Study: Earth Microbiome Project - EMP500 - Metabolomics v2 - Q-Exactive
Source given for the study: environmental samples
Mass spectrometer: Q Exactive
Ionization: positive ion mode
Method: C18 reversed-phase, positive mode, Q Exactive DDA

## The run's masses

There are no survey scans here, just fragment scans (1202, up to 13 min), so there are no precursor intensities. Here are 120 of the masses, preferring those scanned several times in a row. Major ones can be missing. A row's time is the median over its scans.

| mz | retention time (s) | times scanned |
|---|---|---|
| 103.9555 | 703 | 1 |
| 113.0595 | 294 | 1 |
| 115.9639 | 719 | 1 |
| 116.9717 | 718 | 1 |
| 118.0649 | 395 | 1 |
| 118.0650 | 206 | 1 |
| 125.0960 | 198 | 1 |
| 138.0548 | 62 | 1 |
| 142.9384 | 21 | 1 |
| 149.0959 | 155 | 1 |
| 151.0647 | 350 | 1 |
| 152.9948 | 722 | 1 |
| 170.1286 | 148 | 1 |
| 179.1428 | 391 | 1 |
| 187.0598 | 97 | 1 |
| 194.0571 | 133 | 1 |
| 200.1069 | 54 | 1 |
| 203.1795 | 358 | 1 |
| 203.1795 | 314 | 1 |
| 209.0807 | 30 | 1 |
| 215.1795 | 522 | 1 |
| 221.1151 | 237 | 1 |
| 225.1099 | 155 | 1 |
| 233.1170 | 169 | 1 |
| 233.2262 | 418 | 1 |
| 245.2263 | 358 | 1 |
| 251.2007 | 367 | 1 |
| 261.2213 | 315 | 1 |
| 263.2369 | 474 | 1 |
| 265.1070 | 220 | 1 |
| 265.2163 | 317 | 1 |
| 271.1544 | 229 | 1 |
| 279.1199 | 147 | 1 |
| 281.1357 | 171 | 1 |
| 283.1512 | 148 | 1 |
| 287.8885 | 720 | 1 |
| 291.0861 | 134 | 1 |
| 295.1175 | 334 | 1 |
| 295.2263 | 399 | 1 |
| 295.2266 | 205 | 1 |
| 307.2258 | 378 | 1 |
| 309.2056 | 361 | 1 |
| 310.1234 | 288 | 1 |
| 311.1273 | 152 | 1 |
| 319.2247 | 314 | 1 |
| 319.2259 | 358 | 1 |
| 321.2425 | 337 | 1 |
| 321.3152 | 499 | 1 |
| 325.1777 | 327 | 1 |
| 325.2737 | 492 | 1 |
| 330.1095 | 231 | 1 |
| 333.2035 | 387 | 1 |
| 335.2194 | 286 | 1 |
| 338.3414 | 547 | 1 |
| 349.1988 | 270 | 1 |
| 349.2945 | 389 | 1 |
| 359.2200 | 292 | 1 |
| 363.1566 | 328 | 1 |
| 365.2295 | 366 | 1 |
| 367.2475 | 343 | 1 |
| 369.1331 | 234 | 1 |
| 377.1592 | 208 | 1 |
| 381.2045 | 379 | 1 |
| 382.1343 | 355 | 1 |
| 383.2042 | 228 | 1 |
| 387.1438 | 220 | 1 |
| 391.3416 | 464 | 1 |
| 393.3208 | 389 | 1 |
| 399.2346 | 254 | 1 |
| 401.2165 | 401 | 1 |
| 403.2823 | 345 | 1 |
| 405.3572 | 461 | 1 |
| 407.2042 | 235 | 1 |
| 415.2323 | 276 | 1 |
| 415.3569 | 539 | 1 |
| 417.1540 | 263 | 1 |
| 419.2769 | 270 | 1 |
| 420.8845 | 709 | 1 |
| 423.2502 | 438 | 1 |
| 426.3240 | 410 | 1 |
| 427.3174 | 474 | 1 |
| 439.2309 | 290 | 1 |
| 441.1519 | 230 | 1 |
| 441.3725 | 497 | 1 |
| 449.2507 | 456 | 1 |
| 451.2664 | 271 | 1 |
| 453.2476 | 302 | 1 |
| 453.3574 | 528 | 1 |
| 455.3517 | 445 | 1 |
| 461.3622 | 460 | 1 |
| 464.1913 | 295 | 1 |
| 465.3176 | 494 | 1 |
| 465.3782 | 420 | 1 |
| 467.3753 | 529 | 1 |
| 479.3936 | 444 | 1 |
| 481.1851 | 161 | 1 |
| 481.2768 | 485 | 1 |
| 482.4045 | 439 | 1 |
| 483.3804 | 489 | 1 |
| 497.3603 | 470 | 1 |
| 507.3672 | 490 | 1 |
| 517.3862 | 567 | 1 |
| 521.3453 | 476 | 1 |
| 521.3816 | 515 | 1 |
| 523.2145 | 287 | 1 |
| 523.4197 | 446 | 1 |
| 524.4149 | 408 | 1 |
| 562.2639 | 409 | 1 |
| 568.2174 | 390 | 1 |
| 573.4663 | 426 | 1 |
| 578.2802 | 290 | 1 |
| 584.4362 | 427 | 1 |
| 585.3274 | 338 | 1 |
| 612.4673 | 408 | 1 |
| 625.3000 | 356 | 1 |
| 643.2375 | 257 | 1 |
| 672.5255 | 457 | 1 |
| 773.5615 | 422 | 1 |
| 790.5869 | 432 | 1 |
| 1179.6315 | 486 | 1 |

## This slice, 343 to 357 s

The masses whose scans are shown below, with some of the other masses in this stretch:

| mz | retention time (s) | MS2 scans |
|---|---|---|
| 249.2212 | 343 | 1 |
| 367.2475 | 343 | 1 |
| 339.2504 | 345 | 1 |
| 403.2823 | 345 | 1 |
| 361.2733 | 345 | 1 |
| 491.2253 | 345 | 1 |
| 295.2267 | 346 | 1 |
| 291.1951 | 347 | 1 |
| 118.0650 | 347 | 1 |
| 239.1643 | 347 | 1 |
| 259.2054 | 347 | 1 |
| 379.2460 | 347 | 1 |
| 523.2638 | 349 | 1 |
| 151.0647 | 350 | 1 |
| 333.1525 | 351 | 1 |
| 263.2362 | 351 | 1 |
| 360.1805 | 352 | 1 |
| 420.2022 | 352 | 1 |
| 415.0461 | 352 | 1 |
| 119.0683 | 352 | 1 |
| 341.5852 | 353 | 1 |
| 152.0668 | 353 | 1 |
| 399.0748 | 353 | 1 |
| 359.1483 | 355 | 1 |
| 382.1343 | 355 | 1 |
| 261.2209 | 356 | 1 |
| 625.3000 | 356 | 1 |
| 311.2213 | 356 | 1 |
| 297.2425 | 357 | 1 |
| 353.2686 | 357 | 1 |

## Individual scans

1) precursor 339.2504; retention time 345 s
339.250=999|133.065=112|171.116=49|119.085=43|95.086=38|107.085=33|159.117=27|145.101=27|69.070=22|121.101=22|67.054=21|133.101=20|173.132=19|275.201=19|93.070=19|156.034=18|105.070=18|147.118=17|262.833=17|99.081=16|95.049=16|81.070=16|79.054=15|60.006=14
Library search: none. Tentative formulas, best first: C18H36NaO4+, score 0.10. By mass alone: 133.101 C10H13+, 121.101 C9H13+, 119.085 C9H11+, 107.085 C8H11+, 105.070 C8H9+, 99.081 C6H11O+, 95.086 C7H11+, 95.049 C6H7O+, 93.070 C7H9+, 81.070 C6H9+, 79.054 C6H7+, 69.070 C5H9+, 67.054 C5H7+.

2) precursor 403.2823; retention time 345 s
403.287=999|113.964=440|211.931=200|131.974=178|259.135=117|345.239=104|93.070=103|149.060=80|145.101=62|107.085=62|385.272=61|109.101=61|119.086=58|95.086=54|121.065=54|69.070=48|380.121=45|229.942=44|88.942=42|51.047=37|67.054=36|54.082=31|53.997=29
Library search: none. No confident formula. Losses from the precursor: H2O to 385.272. By mass alone: 145.101 C11H13+, 121.065 C8H9O+, 109.101 C8H13+, 107.085 C8H11+, 95.086 C7H11+, 93.070 C7H9+, 69.070 C5H9+, 67.054 C5H7+.

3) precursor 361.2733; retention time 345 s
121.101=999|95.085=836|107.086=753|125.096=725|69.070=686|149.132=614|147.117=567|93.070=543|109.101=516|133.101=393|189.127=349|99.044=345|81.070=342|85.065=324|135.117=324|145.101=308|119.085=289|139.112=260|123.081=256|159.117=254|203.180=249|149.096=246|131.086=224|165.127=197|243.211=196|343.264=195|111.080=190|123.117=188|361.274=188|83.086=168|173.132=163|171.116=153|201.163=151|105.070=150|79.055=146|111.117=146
Composition C23H37O3+; not identified further. Estimated probability 0.99.
Peak assignments: 361.274: C23H37O3+ precursor | 343.264: C23H35O2+ | 243.211: C18H27+ | 203.180: C15H23+ | 201.163: C15H21+ | 189.127: C13H17O+ | 173.132: C13H17+ | 171.116: C13H15+ | 165.127: C11H17O+ | 159.117: C12H15+ | 149.132: C11H17+ | 149.096: C10H13O+ | 147.117: C11H15+ | 145.101: C11H13+ | 139.112: C9H15O+ | 135.117: C10H15+ | 133.101: C10H13+ | 131.086: C10H11+ | 125.096: C8H13O+ | 123.117: C9H15+ | 123.081: C8H11O+ | 121.101: C9H13+ | 119.085: C9H11+ | 111.117: C8H15+ | 111.080: C7H11O+ | 109.101: C8H13+ | 107.086: C8H11+ | 105.070: C8H9+ | 99.044: C5H7O2+ | 95.085: C7H11+ | 93.070: C7H9+ | 85.065: C5H9O+ | 83.086: C6H11+ | 81.070: C6H9+ | 79.055: C6H7+ | 69.070: C5H9+

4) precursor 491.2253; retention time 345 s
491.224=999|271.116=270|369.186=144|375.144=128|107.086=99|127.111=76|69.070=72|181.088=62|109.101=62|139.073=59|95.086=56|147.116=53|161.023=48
Composition C24H36NaO9+; not identified further. This scan alone may not settle the call.

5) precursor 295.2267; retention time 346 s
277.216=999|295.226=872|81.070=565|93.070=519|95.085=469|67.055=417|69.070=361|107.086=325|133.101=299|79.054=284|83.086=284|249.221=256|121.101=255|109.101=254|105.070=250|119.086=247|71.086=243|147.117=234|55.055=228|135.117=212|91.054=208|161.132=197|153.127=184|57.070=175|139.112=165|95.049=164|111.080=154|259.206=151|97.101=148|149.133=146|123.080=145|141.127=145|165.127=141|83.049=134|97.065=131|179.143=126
Composition C18H31O3+; not identified further. Estimated probability 1.00.
Peak assignments: 295.226: C18H31O3+ precursor | 277.216: C18H29O2+ | 259.206: C18H27O+ | 249.221: C17H29O+ | 179.143: C12H19O+ | 165.127: C11H17O+ | 161.132: C12H17+ | 153.127: C10H17O+ | 149.133: C11H17+ | 147.117: C11H15+ | 141.127: C9H17O+ | 139.112: C9H15O+ | 135.117: C10H15+ | 133.101: C10H13+ | 123.080: C8H11O+ | 121.101: C9H13+ | 119.086: C9H11+ | 111.080: C7H11O+ | 109.101: C8H13+ | 107.086: C8H11+ | 105.070: C8H9+ | 97.101: C7H13+ | 97.065: C6H9O+ | 95.085: C7H11+ | 95.049: C6H7O+ | 93.070: C7H9+ | 91.054: C7H7+ | 83.086: C6H11+ | 83.049: C5H7O+ | 81.070: C6H9+ | 79.054: C6H7+ | 71.086: C5H11+ | 69.070: C5H9+ | 67.055: C5H7+ | 57.070: C4H9+ | 55.055: C4H7+

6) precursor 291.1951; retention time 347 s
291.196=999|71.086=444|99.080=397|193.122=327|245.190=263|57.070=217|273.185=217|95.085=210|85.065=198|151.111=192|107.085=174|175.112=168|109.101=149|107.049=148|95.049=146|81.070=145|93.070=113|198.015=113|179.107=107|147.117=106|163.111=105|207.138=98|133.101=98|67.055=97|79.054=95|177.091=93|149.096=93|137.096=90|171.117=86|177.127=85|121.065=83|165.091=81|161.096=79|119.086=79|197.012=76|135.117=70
Tentatively the lipid FA 18:4;O2 (C18H28O4, [M+H-H2O]+). Estimated probability 0.51.
Peak assignments: 291.196: C18H27O3+ precursor | 273.185: C18H25O2+ | 245.190: C17H25O+ | 207.138: C13H19O2+ | 193.122: C12H17O2+ | 179.107: C11H15O2+ | 177.127: C12H17O+ | 177.091: C11H13O2+ | 175.112: C12H15O+ | 171.117: C13H15+ | 165.091: C10H13O2+ | 163.111: C11H15O+ | 161.096: C11H13O+ | 151.111: C10H15O+ | 149.096: C10H13O+ | 147.117: C11H15+ | 137.096: C9H13O+ | 135.117: C10H15+ | 133.101: C10H13+ | 121.065: C8H9O+ | 119.086: C9H11+ | 109.101: C8H13+ | 107.085: C8H11+ | 107.049: C7H7O+ | 99.080: C6H11O+ | 95.085: C7H11+ | 95.049: C6H7O+ | 93.070: C7H9+ | 85.065: C5H9O+ | 81.070: C6H9+ | 79.054: C6H7+ | 71.086: C5H11+ | 67.055: C5H7+ | 57.070: C4H9+

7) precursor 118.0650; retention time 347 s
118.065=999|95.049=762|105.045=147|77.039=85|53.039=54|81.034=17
Ion formula probably C8H8N+.

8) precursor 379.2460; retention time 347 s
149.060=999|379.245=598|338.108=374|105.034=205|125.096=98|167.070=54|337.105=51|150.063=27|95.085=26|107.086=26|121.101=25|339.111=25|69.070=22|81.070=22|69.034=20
Ion C20H36NaO5+, likely [M+Na]+ of C20H36O5; structure open. This scan alone may not settle the call. Estimated probability 0.73.
Peak assignments: 379.245: C20H36NaO5+ precursor | 167.070: C9H11O3+ | 149.060: C9H9O2+ | 125.096: C8H13O+ | 105.034: C7H5O+

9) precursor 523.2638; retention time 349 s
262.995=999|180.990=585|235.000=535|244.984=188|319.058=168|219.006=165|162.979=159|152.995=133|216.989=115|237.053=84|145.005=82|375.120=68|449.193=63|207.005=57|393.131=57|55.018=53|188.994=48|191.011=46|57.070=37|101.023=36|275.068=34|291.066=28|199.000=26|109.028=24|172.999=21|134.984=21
Ion formula probably C24H44O10P+. Estimated probability 0.57.
Structure candidates for C24H43O10P [M+H]+, most likely first: CCCCOC(=O)CC(C(=O)OCCCC)P(=O)(O)C(CC(=O)OCCCC)C(=O)OCCCC (in silico), p=22% | none of these, p=78%
Peak assignments: 449.193: C20H34O9P+ | 393.131: C16H26O9P+ | 262.995: C8H8O8P+ | 244.984: C8H6O7P+ | 237.053: C8H14O6P+ | 235.000: C7H8O7P+ | 219.006: C7H8O6P+ | 216.989: C7H6O6P+ | 207.005: C6H8O6P+ | 191.011: C6H8O5P+ | 188.994: C6H6O5P+ | 180.990: C4H6O6P+ | 162.979: C4H4O5P+ | 152.995: C3H6O5P+ | 145.005: C5H6O3P+ | 55.018: C3H3O+

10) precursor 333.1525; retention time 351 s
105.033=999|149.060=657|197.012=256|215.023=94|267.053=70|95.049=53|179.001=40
Ion formula probably C18H22NO5+. The selected precursor is its M+1 isotope peak. Estimated probability 0.52.

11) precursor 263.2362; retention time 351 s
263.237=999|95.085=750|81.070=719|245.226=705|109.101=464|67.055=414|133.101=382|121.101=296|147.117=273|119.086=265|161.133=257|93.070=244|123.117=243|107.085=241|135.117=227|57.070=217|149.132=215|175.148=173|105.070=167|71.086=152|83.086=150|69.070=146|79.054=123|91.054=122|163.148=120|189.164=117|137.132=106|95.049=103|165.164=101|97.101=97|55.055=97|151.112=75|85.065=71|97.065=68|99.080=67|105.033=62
Composition C18H31O+; not identified further. Estimated probability 1.00.
Peak assignments: 263.237: C18H31O+ precursor | 245.226: C18H29+ | 189.164: C14H21+ | 175.148: C13H19+ | 165.164: C12H21+ | 163.148: C12H19+ | 161.133: C12H17+ | 151.112: C10H15O+ | 149.132: C11H17+ | 147.117: C11H15+ | 137.132: C10H17+ | 135.117: C10H15+ | 133.101: C10H13+ | 123.117: C9H15+ | 121.101: C9H13+ | 119.086: C9H11+ | 109.101: C8H13+ | 107.085: C8H11+ | 105.070: C8H9+ | 99.080: C6H11O+ | 97.101: C7H13+ | 97.065: C6H9O+ | 95.085: C7H11+ | 95.049: C6H7O+ | 93.070: C7H9+ | 91.054: C7H7+ | 85.065: C5H9O+ | 83.086: C6H11+ | 81.070: C6H9+ | 79.054: C6H7+ | 71.086: C5H11+ | 69.070: C5H9+ | 67.055: C5H7+ | 57.070: C4H9+ | 55.055: C4H7+

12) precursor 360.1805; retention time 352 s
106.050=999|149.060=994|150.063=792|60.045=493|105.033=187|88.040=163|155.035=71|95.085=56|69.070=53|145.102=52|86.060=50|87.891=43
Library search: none. No confident formula. By mass alone: 106.050 C3H8NO3+, 95.085 C7H11+, 88.040 C3H6NO2+, 86.060 C4H8NO+, 69.070 C5H9+, 60.045 C2H6NO+.

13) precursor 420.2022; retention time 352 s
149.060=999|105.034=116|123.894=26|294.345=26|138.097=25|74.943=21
[M+NH4]+ of C22H26O7; best candidate, uncertain: 2-[2-[2-(2-benzoyloxyethoxy)ethoxy]ethoxy]ethyl benzoate, O=C(OCCOCCOCCOCCOC(=O)c1ccccc1)c1ccccc1. Estimated probability 0.69. Likely class: Benzene and substituted derivatives. This scan alone may not settle the call.
Structure candidates for C22H26O7 [M+NH4]+, most likely first: 2-[2-[2-(2-benzoyloxyethoxy)ethoxy]ethoxy]ethyl benzoate, O=C(OCCOCCOCCOCCOC(=O)c1ccccc1)c1ccccc1, p=69% | none of these, p=31%
Peak assignments: 149.060: C9H9O2+ | 105.034: C7H5O+

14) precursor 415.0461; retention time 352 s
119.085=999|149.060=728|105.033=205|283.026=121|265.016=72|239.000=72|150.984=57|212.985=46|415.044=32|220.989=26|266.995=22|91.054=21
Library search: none. Tentative formulas, best first: C18H16NaO8S+, score 0.13. By mass alone: 119.085 C9H11+.

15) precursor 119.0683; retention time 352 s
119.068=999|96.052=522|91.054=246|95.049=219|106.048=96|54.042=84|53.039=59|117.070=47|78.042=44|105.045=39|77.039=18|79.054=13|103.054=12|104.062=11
Ion formula probably C8H8N+. The selected precursor is its M+1 isotope peak.

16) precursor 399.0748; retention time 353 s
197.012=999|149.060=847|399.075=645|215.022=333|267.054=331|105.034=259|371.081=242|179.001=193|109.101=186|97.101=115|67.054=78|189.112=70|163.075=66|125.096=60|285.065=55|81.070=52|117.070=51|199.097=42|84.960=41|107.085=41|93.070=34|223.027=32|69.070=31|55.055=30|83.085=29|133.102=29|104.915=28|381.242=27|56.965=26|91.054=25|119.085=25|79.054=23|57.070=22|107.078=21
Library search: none. Tentative formulas, best first: C22H17NaO4P+, score 0.09. Losses from the precursor: CO to 371.081. By mass alone: 125.096 C8H13O+, 117.070 C9H9+, 109.101 C8H13+, 97.101 C7H13+, 81.070 C6H9+, 67.054 C5H7+.

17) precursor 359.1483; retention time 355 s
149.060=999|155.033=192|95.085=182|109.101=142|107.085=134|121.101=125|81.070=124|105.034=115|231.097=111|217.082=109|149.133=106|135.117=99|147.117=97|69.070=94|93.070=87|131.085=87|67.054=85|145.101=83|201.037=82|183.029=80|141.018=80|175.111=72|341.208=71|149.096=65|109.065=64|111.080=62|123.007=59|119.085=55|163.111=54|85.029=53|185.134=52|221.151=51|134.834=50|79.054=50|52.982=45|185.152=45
Ion C20H23O6+, likely [M+H]+ of C20H22O6; structure open. Estimated probability 0.86.
Structure candidates for C20H22O6 [M+H]+, most likely first: Triptonide, CC(C)C12OC1C1OC13C1(C)CCC4=C(COC4=O)C1CC1OC13C2=O, p=47% | CC(C)C12OC1C13OC1CC1C4=C(CCC1(C)C31OC1C2=O)C(=O)OC4, p=9% | CC(C)C12OC1C1OC13C1(C)CCC4=C(COC4=O)C1=CC1OC13C2O, p=5% | none of these, p=39%
Peak assignments: 183.029: C8H7O5+ | 175.111: C12H15O+ | 163.111: C11H15O+ | 155.033: C7H7O4+ | 149.133: C11H17+ | 149.096: C10H13O+ | 149.060: C9H9O2+ | 147.117: C11H15+ | 145.101: C11H13+ | 141.018: C6H5O4+ | 135.117: C10H15+ | 131.085: C10H11+ | 121.101: C9H13+ | 119.085: C9H11+ | 111.080: C7H11O+ | 109.101: C8H13+ | 109.065: C7H9O+ | 107.085: C8H11+ | 105.034: C7H5O+ | 95.085: C7H11+ | 93.070: C7H9+ | 85.029: C4H5O2+ | 81.070: C6H9+ | 79.054: C6H7+ | 69.070: C5H9+ | 67.054: C5H7+

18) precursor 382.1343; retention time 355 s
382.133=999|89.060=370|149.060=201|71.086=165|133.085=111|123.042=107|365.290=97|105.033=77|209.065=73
Ion formula probably C14H24NO11+. Estimated probability 0.51.
Peak assignments: 382.133: C14H24NO11+ precursor | 209.065: C7H13O7+ | 149.060: C9H9O2+ | 133.085: C6H13O3+ | 105.033: C7H5O+ | 89.060: C4H9O2+ | 71.086: C5H11+

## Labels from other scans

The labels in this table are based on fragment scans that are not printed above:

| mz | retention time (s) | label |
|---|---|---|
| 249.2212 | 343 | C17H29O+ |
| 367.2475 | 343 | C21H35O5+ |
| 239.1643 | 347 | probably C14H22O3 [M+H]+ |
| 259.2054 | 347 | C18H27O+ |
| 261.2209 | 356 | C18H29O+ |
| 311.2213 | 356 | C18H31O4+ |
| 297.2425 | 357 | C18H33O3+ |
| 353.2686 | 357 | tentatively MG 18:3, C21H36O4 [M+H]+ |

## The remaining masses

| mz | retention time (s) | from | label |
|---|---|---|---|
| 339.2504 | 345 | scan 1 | unassigned |
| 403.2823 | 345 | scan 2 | unassigned |
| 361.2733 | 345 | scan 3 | C23H37O3+ |
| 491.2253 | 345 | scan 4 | probably C24H36NaO9+ |
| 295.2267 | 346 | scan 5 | C18H31O3+ |
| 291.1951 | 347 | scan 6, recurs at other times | tentatively FA 18:4;O2, C18H28O4 [M+H-H2O]+ (perhaps background, or a peak's tail) |
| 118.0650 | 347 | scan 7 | tentatively C8H8N+ |
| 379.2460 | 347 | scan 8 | probably C20H36O5 [M+Na]+ |
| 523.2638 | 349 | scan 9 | tentatively C24H44O10P+ |
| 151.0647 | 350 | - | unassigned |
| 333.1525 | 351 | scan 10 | perhaps an isotope peak of C18H22NO5+ |
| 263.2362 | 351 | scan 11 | C18H31O+ |
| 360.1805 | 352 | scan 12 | unassigned |
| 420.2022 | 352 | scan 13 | tentatively 2-[2-[2-(2-benzoyloxyethoxy)ethoxy]ethoxy]ethyl benzoate, C22H26O7 [M+NH4]+, usually a lab contaminant |
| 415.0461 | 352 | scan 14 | unassigned |
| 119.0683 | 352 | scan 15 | perhaps an isotope peak of C8H8N+ |
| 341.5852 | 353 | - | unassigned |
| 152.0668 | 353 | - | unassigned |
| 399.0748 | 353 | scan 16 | unassigned |
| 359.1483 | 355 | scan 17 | probably C20H22O6 [M+H]+ |
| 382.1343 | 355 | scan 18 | tentatively C14H24NO11+ |
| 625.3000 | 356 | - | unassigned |